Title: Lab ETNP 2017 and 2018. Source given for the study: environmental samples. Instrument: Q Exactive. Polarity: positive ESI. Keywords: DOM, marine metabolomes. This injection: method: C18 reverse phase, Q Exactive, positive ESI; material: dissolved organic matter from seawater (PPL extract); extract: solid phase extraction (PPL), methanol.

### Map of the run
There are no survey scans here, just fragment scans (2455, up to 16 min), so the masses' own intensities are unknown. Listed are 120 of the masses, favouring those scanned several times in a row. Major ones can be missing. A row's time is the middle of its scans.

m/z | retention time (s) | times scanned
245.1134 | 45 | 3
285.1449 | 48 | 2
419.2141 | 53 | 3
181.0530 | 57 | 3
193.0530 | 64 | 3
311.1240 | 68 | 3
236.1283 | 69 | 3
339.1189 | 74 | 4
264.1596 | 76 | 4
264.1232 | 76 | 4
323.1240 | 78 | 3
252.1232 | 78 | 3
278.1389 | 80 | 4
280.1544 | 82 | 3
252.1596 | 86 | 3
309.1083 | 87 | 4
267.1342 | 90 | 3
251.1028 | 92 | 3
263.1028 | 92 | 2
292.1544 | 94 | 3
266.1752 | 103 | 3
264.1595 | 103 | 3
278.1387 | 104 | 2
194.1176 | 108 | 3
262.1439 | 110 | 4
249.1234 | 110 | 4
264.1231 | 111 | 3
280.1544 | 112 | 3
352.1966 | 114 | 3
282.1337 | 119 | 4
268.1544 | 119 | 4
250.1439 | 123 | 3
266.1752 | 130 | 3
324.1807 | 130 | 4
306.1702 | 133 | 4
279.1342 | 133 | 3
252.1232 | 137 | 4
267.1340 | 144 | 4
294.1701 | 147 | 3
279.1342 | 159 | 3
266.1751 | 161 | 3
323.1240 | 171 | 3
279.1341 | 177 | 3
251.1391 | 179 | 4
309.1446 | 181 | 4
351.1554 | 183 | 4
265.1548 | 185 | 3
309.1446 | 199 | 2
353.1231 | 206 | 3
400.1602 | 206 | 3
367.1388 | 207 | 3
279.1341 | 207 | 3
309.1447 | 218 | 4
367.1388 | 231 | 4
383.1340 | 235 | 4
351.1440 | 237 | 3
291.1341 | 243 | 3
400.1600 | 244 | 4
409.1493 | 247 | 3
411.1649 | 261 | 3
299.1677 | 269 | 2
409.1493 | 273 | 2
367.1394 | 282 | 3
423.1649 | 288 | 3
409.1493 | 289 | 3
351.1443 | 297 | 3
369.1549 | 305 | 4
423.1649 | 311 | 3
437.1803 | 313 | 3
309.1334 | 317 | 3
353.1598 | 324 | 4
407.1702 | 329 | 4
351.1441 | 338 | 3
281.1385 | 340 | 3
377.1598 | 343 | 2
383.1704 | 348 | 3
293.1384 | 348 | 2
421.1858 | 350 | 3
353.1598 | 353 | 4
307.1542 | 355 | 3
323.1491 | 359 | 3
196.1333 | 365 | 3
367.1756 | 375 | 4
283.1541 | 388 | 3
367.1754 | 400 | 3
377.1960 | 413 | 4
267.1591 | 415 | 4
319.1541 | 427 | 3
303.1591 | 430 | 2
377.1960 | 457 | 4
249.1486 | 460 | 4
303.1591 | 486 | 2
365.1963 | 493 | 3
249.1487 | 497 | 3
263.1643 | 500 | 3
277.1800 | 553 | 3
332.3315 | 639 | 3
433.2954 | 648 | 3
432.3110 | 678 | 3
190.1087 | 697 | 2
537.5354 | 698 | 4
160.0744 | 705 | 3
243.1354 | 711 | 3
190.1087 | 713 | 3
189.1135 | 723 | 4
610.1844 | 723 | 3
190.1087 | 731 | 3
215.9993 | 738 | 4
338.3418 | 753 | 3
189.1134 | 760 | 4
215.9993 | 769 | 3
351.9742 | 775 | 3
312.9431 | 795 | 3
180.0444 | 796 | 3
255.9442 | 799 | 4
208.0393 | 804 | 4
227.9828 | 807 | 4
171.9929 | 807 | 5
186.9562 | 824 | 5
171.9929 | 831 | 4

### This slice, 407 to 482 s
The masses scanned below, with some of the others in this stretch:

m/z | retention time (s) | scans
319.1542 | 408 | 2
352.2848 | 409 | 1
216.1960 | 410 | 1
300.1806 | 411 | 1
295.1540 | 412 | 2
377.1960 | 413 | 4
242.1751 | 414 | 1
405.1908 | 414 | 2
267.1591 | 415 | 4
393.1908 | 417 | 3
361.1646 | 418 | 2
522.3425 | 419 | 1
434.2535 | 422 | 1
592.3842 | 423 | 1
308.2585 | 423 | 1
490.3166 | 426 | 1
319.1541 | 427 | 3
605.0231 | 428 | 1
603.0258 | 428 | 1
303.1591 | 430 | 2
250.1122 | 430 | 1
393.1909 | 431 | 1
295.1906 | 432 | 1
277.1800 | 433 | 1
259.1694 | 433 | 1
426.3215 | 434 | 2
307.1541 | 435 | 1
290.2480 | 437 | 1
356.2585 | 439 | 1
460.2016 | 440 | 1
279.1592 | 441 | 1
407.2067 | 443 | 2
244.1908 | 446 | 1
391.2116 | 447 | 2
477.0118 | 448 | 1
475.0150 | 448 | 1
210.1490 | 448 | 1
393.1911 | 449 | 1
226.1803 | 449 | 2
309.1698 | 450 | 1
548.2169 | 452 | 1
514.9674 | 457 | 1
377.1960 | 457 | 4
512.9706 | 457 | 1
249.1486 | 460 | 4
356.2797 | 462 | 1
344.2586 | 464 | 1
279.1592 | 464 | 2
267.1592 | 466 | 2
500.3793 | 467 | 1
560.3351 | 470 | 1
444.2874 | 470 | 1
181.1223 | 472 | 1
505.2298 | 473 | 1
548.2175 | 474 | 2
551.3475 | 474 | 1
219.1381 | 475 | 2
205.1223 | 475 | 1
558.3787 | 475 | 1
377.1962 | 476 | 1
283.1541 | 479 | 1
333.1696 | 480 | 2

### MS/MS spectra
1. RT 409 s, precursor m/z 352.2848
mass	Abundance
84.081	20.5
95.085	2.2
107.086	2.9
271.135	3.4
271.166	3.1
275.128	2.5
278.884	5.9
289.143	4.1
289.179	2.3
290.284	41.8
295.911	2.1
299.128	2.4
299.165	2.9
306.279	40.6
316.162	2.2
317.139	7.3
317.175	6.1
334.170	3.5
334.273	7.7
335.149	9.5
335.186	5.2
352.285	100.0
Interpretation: Ion formula C21H38NO3+; adduct and structure open.
Annotated peaks:
352.285 C21H38NO3+ (precursor)
334.273 C21H36NO2+ (H2O lost)
306.279 C20H36NO+ (CH2O2 lost)
290.284 C20H36N+ (CH2O3 lost)
107.086 C8H11+
95.085 C7H11+
84.081 C5H10N+

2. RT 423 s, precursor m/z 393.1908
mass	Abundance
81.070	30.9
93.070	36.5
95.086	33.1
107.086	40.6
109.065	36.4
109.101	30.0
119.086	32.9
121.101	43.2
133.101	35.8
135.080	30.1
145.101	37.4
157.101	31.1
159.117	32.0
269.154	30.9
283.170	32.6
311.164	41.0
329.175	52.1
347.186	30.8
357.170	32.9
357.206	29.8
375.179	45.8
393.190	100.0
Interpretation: C21H29O7+; most likely C21H28O7 as [M+H]+. No structure assigned.
Annotated peaks:
393.190 C21H29O7+ (precursor)
357.170 C21H25O5+ (2 H2O lost)
347.186 C20H27O5+ (CH2O2 lost)
329.175 C20H25O4+ (CH2O2 + H2O lost)
311.164 C20H23O3+
283.170 C19H23O2+ (C2H6O5 lost)
269.154 C18H21O2+ (C3H8O5 lost)
157.101 C12H13+
119.086 C9H11+
109.101 C8H13+
109.065 C7H9O+
107.086 C8H11+
95.086 C7H11+
93.070 C7H9+
81.070 C6H9+

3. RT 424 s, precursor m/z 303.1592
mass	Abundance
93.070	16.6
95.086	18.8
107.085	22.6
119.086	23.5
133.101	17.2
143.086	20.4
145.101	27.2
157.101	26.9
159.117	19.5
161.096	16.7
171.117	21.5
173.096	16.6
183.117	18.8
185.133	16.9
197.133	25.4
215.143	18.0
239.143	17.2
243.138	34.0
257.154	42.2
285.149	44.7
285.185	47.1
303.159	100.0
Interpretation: Ion formula C18H23O4+; adduct and structure open.
Annotated peaks:
303.159 C18H23O4+ (precursor)
285.149 C18H21O3+ (H2O lost)
257.154 C17H21O2+ (CH2O2 lost)
243.138 C16H19O2+ (C2H4O2 lost)
239.143 C17H19O+ (CH2O2 + H2O lost)
215.143 C15H19O+ (C3H4O3 lost)
197.133 C15H17+ (C3H6O4 lost)
185.133 C14H17+ (C4H6O4 lost)
183.117 C14H15+ (C4H8O4 lost)
173.096 C12H13O+ (C6H10O3 lost)
171.117 C13H15+ (C5H8O4 lost)
161.096 C11H13O+ (C7H10O3 lost)
157.101 C12H13+ (C6H10O4 lost)
143.086 C11H11+ (C7H12O4 lost)
119.086 C9H11+ (C9H12O4 lost)
107.085 C8H11+ (C10H12O4 lost)
95.086 C7H11+
93.070 C7H9+

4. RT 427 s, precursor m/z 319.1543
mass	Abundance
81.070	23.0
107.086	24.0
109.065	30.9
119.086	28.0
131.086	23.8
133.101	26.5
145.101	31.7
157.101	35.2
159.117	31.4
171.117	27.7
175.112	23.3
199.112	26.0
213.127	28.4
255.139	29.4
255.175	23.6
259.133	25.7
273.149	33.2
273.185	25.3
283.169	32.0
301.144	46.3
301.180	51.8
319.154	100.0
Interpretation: Ion formula C18H23O5+; adduct and structure open.
Annotated peaks:
319.154 C18H23O5+ (precursor)
301.144 C18H21O4+ (H2O lost)
273.149 C17H21O3+ (CH2O2 lost)
259.133 C16H19O3+ (C2H4O2 lost)
255.139 C17H19O2+ (CH2O2 + H2O lost)
213.127 C15H17O+ (C3H6O4 lost)
199.112 C14H15O+ (C4H8O4 lost)
175.112 C12H15O+ (C6H8O4 lost)
171.117 C13H15+ (C5H8O5 lost)
157.101 C12H13+ (C6H10O5 lost)
131.086 C10H11+ (C8H12O5 lost)
119.086 C9H11+
109.065 C7H9O+
107.086 C8H11+
81.070 C6H9+

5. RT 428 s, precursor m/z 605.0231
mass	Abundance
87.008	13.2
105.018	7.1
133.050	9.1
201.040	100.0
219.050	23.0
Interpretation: Small ions: 133.050 C5H9O4+, 105.018 C3H5O4+, 87.008 C3H3O3+. No formula scored well. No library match.

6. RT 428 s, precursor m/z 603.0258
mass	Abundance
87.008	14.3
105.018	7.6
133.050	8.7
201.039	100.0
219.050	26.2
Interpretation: Best ion formula, uncertain: C26H24BrN2O6S2+. Likely class: Benzene and substituted derivatives.
Annotated peaks:
133.050 C5H9O4+
105.018 C3H5O4+
87.008 C3H3O3+

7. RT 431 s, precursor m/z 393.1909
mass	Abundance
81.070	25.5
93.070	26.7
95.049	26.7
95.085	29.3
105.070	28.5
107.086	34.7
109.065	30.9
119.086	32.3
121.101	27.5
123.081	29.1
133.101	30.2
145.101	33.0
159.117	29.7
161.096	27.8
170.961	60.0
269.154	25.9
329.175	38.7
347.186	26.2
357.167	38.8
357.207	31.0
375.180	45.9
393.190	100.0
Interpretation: C21H29O7+; most likely C21H28O7 as [M+H]+. No structure assigned.
Annotated peaks:
393.190 C21H29O7+ (precursor)
375.180 C21H27O6+ (H2O lost)
347.186 C20H27O5+ (CH2O2 lost)
329.175 C20H25O4+ (CH2O2 + H2O lost)
269.154 C18H21O2+ (C3H8O5 lost)
161.096 C11H13O+
123.081 C8H11O+
119.086 C9H11+
109.065 C7H9O+
107.086 C8H11+
105.070 C8H9+
95.085 C7H11+
95.049 C6H7O+
93.070 C7H9+
81.070 C6H9+

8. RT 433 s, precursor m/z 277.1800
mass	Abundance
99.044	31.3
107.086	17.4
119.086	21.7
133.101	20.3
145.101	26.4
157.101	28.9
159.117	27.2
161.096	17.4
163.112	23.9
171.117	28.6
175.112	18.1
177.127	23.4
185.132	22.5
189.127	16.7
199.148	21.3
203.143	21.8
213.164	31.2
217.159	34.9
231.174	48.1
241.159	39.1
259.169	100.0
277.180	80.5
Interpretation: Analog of parthenolide (C=C1C(=O)OC2C1CCC(C)=CCCC1(C)OC21); mass difference +28.0313, +C2H4. Likely C17H24O3, observed as [M+H]+. The scaffold is a hypothesis.
Annotated peaks:
277.180 C17H25O3+ (precursor)
259.169 C17H23O2+ (H2O lost)
241.159 C17H21O+ (2 H2O lost)
231.174 C16H23O+ (CH2O2 lost)
217.159 C15H21O+ (C2H4O2 lost)
213.164 C16H21+ (CH2O2 + H2O lost)
203.143 C14H19O+ (C3H6O2 lost)
199.148 C15H19+ (C2H6O3 lost)
189.127 C13H17O+ (C4H8O2 lost)
185.132 C14H17+ (C3H8O3 lost)
175.112 C12H15O+ (C5H10O2 lost)
171.117 C13H15+ (C4H10O3 lost)
161.096 C11H13O+ (C6H12O2 lost)
157.101 C12H13+ (C5H12O3 lost)
119.086 C9H11+ (C8H14O3 lost)
107.086 C8H11+ (C9H14O3 lost)

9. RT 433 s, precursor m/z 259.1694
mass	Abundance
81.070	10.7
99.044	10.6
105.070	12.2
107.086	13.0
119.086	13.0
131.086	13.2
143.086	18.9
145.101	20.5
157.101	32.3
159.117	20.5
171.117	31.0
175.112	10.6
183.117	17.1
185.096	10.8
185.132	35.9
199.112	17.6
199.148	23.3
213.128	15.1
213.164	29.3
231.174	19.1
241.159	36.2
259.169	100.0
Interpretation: Comes out with scan 8, and together they fit one molecule, C17H24O3, as [M+H]+ there and [M+H-H2O]+ here. So this ion is probably C17H23O2+.
Annotated peaks:
259.169 C17H23O2+ (precursor)
241.159 C17H21O+ (H2O lost)
231.174 C16H23O+ (CO lost)
213.164 C16H21+ (CH2O2 lost)
213.128 C15H17O+ (C2H6O lost)
199.148 C15H19+ (C2H4O2 lost)
199.112 C14H15O+ (C3H8O lost)
185.132 C14H17+ (C3H6O2 lost)
185.096 C13H13O+ (C4H10O lost)
183.117 C14H15+ (C3H8O2 lost)
175.112 C12H15O+ (C5H8O lost)
171.117 C13H15+ (C4H8O2 lost)
157.101 C12H13+ (C5H10O2 lost)
143.086 C11H11+ (C6H12O2 lost)
131.086 C10H11+ (C7H12O2 lost)
119.086 C9H11+ (C8H12O2 lost)
107.086 C8H11+ (C9H12O2 lost)
105.070 C8H9+ (C9H14O2 lost)
99.044 C5H7O2+ (C12H16 lost)
81.070 C6H9+ (C11H14O2 lost)

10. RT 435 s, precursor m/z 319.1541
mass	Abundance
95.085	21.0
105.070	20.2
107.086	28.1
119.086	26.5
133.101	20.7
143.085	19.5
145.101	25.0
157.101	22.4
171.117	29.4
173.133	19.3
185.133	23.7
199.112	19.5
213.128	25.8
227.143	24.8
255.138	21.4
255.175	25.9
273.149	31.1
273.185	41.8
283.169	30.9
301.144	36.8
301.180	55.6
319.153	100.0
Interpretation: Ion formula C18H23O5+; adduct and structure open.
Annotated peaks:
319.153 C18H23O5+ (precursor)
301.144 C18H21O4+ (H2O lost)
273.149 C17H21O3+ (CH2O2 lost)
255.138 C17H19O2+ (CH2O2 + H2O lost)
227.143 C16H19O+ (C2H4O4 lost)
213.128 C15H17O+ (C3H6O4 lost)
199.112 C14H15O+ (C4H8O4 lost)
185.133 C14H17+ (C4H6O5 lost)
173.133 C13H17+ (C5H6O5 lost)
171.117 C13H15+ (C5H8O5 lost)
157.101 C12H13+ (C6H10O5 lost)
143.085 C11H11+ (C7H12O5 lost)
119.086 C9H11+
107.086 C8H11+
105.070 C8H9+
95.085 C7H11+

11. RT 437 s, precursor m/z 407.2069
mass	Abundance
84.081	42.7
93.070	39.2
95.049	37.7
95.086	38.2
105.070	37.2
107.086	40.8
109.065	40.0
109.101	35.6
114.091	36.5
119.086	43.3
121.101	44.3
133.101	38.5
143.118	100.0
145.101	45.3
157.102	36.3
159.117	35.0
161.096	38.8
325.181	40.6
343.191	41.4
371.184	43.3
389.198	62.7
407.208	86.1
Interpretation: Neutral losses: CH2O2 + H2O to 343.191. Small ions: 157.102 C12H13+, 143.118 C7H15N2O+, 119.086 C9H11+, 114.091 C6H12NO+, 109.101 C8H13+, 109.065 C7H9O+, 107.086 C8H11+, 105.070 C8H9+, 95.086 C7H11+, 95.049 C6H7O+, 93.070 C7H9+, 84.081 C5H10N+. Possible markers: 84.081 (lysine or pipecolate immonium). No formula scored well. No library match.

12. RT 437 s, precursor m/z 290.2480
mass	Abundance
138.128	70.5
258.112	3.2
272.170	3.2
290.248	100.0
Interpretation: Ion formula C19H32NO+; adduct and structure open.
Annotated peaks:
290.248 C19H32NO+ (precursor)
138.128 C9H16N+ (C10H16O lost)

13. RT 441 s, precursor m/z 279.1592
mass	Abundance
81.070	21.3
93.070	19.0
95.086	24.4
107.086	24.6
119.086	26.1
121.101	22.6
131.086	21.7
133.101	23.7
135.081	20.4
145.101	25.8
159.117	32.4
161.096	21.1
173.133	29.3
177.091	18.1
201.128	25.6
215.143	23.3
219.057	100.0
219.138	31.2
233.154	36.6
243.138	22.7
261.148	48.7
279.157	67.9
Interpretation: C16H23O4+; most likely C16H22O4 as [M+H]+. No structure assigned.
Annotated peaks:
279.157 C16H23O4+ (precursor)
261.148 C16H21O3+ (H2O lost)
243.138 C16H19O2+ (2 H2O lost)
233.154 C15H21O2+ (CH2O2 lost)
219.138 C14H19O2+ (C2H4O2 lost)
215.143 C15H19O+ (CH2O2 + H2O lost)
201.128 C14H17O+ (C2H6O3 lost)
177.091 C11H13O2+ (C5H10O2 lost)
173.133 C13H17+ (C3H6O4 lost)
161.096 C11H13O+ (C5H10O3 lost)
131.086 C10H11+ (C6H12O4 lost)
119.086 C9H11+ (C7H12O4 lost)
107.086 C8H11+ (C8H12O4 lost)
95.086 C7H11+ (C9H12O4 lost)
93.070 C7H9+ (C9H14O4 lost)
81.070 C6H9+ (C10H14O4 lost)

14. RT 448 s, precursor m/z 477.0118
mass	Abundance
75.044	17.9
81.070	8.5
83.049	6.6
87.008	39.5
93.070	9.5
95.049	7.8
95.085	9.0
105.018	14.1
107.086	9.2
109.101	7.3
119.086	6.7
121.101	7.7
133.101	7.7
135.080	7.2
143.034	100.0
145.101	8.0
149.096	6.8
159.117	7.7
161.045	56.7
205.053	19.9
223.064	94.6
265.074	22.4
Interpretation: Small ions: 161.045 C6H9O5+, 149.096 C10H13O+, 143.034 C6H7O4+, 119.086 C9H11+, 109.101 C8H13+, 107.086 C8H11+, 105.018 C3H5O4+, 95.085 C7H11+, 95.049 C6H7O+, 93.070 C7H9+, 87.008 C3H3O3+, 83.049 C5H7O+, 81.070 C6H9+, 75.044 C3H7O2+. Formula candidates: C12H17N2O14S2+, score 0.08. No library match.

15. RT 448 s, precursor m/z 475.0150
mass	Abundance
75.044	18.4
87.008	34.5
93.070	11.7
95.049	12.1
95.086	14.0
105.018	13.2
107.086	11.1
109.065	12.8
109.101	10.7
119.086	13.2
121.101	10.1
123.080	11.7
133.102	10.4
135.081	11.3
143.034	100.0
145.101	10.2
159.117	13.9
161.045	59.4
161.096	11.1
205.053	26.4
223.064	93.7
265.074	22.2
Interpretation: Reads as metal adduct ion.

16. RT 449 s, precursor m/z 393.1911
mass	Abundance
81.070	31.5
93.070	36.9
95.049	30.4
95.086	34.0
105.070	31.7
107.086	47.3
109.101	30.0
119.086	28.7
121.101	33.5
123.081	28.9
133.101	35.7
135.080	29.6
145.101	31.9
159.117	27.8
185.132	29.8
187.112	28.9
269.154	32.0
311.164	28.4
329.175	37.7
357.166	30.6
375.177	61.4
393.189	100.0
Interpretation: C21H29O7+; most likely C21H28O7 as [M+H]+. No structure assigned.
Annotated peaks:
393.189 C21H29O7+ (precursor)
329.175 C20H25O4+ (CH2O2 + H2O lost)
311.164 C20H23O3+
269.154 C18H21O2+ (C3H8O5 lost)
187.112 C13H15O+
185.132 C14H17+
123.081 C8H11O+
119.086 C9H11+
109.101 C8H13+
107.086 C8H11+
105.070 C8H9+
95.086 C7H11+
95.049 C6H7O+
93.070 C7H9+
81.070 C6H9+

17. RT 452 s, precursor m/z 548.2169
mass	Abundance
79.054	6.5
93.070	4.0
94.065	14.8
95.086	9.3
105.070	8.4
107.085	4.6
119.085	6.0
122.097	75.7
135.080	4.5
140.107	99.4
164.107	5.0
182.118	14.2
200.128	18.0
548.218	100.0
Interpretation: Formula candidates: C24H40NO9P2+, score 0.82. The first would be C24H39NO9P2 as [M+H]+. Under C24H40NO9P2+: fragments: 200.128 C10H18NO3+, 182.118 C10H16NO2+, 164.107 C10H14NO+, 140.107 C8H14NO+, 122.097 C8H12N+, 119.085 C9H11+, 107.085 C8H11+, 105.070 C8H9+, 95.086 C7H11+, 94.065 C6H8N+, 93.070 C7H9+, 79.054 C6H7+. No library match.

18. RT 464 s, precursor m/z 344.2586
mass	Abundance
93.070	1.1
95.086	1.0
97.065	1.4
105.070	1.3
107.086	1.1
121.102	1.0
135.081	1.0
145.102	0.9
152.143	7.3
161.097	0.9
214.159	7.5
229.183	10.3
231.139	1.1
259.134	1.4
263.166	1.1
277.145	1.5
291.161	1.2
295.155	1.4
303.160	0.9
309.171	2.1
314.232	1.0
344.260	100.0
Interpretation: C22H34NO2+; most likely C22H33NO2 as [M+H]+. No structure assigned.
Annotated peaks:
344.260 C22H34NO2+ (precursor)
231.139 C15H19O2+ (C7H15N lost)
229.183 C16H23N+•
214.159 C15H20N+ (C7H14O2 lost)
161.097 C11H13O+ (C11H21NO lost)
152.143 C10H18N+ (C12H16O2 lost)
107.086 C8H11+
105.070 C8H9+
97.065 C6H9O+
95.086 C7H11+
93.070 C7H9+

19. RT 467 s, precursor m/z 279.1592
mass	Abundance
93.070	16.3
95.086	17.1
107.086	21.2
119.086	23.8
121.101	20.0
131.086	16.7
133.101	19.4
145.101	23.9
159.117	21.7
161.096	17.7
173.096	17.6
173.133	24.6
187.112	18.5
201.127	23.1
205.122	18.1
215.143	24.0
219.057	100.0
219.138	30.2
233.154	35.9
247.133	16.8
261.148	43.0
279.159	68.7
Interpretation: C16H23O4+; most likely C16H22O4 as [M+H]+. No structure assigned.
Annotated peaks:
279.159 C16H23O4+ (precursor)
261.148 C16H21O3+ (H2O lost)
247.133 C15H19O3+ (CH4O lost)
233.154 C15H21O2+ (CH2O2 lost)
219.138 C14H19O2+ (C2H4O2 lost)
215.143 C15H19O+ (CH2O2 + H2O lost)
205.122 C13H17O2+ (C3H6O2 lost)
201.127 C14H17O+ (C2H6O3 lost)
187.112 C13H15O+ (C3H8O3 lost)
173.133 C13H17+ (C3H6O4 lost)
173.096 C12H13O+ (C4H10O3 lost)
161.096 C11H13O+ (C5H10O3 lost)
131.086 C10H11+ (C6H12O4 lost)
119.086 C9H11+ (C7H12O4 lost)
107.086 C8H11+ (C8H12O4 lost)
95.086 C7H11+ (C9H12O4 lost)
93.070 C7H9+ (C9H14O4 lost)

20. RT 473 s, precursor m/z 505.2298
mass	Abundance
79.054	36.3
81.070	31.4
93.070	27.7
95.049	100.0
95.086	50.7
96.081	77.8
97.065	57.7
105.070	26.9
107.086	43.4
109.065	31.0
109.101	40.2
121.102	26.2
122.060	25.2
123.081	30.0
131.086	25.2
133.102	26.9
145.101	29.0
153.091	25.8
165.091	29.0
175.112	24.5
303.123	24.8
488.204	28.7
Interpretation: Neutral losses: NH3 to 488.204. Formula candidates: C24H33N4O8+, score 0.78; C25H37N4O3S2+, score 0.19. Under C24H33N4O8+: assigned ions: 488.204 C24H30N3O8+, 303.123 C17H19O5+, 175.112 C12H15O+, 165.091 C10H13O2+, 153.091 C9H13O2+, 131.086 C10H11+, 123.081 C8H11O+, 122.060 C7H8NO+, 109.101 C8H13+, 109.065 C7H9O+, 107.086 C8H11+, 105.070 C8H9+, 97.065 C6H9O+, 96.081 C6H10N+, 95.086 C7H11+, 95.049 C6H7O+, 93.070 C7H9+, 81.070 C6H9+, 79.054 C6H7+. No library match.

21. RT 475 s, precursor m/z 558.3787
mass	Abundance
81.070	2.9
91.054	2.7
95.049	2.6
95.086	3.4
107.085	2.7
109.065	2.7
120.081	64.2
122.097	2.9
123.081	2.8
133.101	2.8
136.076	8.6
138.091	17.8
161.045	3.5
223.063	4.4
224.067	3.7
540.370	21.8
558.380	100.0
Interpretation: Best ion formula, uncertain: C33H52NO6+.
Annotated peaks:
558.380 C33H52NO6+ (precursor)
540.370 C33H50NO5+ (H2O lost)
161.045 C6H9O5+
138.091 C8H12NO+
136.076 C8H10NO+
123.081 C8H11O+
122.097 C8H12N+
120.081 C8H10N+
109.065 C7H9O+
107.085 C8H11+
95.086 C7H11+
95.049 C6H7O+
91.054 C7H7+
81.070 C6H9+

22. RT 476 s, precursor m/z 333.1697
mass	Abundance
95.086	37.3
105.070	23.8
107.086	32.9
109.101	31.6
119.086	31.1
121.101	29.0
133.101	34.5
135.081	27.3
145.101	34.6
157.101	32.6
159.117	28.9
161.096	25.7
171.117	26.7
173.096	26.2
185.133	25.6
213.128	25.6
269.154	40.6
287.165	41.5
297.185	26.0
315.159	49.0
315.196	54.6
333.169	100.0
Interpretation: Ion formula C19H25O5+; adduct and structure open.
Annotated peaks:
333.169 C19H25O5+ (precursor)
315.159 C19H23O4+ (H2O lost)
287.165 C18H23O3+ (CH2O2 lost)
269.154 C18H21O2+ (CH2O2 + H2O lost)
213.128 C15H17O+ (C4H8O4 lost)
185.133 C14H17+ (C5H8O5 lost)
173.096 C12H13O+ (C7H12O4 lost)
171.117 C13H15+ (C6H10O5 lost)
161.096 C11H13O+ (C8H12O4 lost)
157.101 C12H13+ (C7H12O5 lost)
119.086 C9H11+
109.101 C8H13+
107.086 C8H11+
105.070 C8H9+
95.086 C7H11+

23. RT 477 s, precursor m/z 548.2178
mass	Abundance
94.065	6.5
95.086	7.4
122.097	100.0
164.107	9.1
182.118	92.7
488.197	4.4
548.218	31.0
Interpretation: Best ion formula, uncertain: C33H30N3O5+. Another ion of the same compound would help confirm this.
Annotated peaks:
548.218 C33H30N3O5+ (precursor)
488.197 C31H26N3O3+ (C2H4O2 lost)
182.118 C10H16NO2+
164.107 C10H14NO+
122.097 C8H12N+
95.086 C7H11+
94.065 C6H8N+

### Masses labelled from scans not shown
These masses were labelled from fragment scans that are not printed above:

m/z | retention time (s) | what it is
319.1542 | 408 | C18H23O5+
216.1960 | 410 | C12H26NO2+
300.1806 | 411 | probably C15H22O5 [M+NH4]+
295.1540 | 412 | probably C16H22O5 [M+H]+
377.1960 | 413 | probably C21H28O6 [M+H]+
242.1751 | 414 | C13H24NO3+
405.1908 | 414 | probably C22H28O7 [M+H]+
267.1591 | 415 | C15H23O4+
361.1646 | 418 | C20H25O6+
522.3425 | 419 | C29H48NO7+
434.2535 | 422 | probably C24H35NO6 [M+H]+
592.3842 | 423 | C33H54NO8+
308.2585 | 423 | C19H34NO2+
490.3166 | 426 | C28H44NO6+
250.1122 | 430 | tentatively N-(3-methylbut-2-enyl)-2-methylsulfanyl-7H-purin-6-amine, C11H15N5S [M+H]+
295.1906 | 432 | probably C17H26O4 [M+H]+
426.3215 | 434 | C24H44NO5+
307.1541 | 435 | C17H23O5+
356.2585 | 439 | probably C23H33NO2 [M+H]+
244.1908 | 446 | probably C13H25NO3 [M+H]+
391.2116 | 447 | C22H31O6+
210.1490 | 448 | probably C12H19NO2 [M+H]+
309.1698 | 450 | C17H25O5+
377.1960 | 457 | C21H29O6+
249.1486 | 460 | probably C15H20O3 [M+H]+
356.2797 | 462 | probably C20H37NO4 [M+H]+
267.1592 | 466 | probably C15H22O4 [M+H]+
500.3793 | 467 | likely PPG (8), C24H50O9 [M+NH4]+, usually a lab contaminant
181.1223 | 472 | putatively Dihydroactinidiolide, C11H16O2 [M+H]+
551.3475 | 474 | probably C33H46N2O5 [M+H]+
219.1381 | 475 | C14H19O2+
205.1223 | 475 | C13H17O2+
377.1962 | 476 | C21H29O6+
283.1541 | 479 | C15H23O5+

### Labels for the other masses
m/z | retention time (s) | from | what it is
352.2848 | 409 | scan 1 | C21H38NO3+
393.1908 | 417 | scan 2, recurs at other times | probably C21H28O7 [M+H]+ (perhaps background, or a peak's tail)
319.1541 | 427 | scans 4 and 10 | C18H23O5+
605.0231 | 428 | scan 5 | not assigned
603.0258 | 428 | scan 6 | tentatively C26H24BrN2O6S2+
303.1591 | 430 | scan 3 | C18H23O4+
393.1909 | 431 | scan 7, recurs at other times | probably C21H28O7 [M+H]+ (perhaps background, or a peak's tail)
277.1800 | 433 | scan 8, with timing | probably [M+H-H2O]+ of the molecule that gives 295.1906 (C17H26O4)
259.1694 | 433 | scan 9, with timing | probably [M+H-2H2O]+ of the molecule that gives 295.1906 (C17H26O4)
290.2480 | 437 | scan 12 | C19H32NO+
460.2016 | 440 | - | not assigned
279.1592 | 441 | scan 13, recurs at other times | probably C16H22O4 [M+H]+ (perhaps background, or a peak's tail)
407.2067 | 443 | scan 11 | not assigned
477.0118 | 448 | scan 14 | not assigned
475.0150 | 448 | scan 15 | probably a metal adduct ion
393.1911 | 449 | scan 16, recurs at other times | probably C21H28O7 [M+H]+ (perhaps background, or a peak's tail)
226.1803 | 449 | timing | probably [M+H-H2O]+ of the molecule that gives 244.1908 (C13H25NO3)
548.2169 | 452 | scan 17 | not assigned
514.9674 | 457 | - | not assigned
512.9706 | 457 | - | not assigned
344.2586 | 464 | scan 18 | probably C22H33NO2 [M+H]+
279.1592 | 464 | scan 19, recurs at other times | probably C16H22O4 [M+H]+ (perhaps background, or a peak's tail)
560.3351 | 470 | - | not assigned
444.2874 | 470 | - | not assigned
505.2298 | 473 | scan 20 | not assigned
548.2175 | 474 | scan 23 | tentatively C33H30N3O5+
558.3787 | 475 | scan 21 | tentatively C33H52NO6+
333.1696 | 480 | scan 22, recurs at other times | C19H25O5+ (perhaps background, or a peak's tail)

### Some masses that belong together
- At 432 s, 3 masses probably come from one molecule, C17H26O4: 295.1906 [M+H]+, 277.1800 [M+H-H2O]+ and 259.1694 [M+H-2H2O]+.
- At 446 s, 2 masses probably come from one molecule, C13H25NO3: 244.1908 [M+H]+ and 226.1803 [M+H-H2O]+.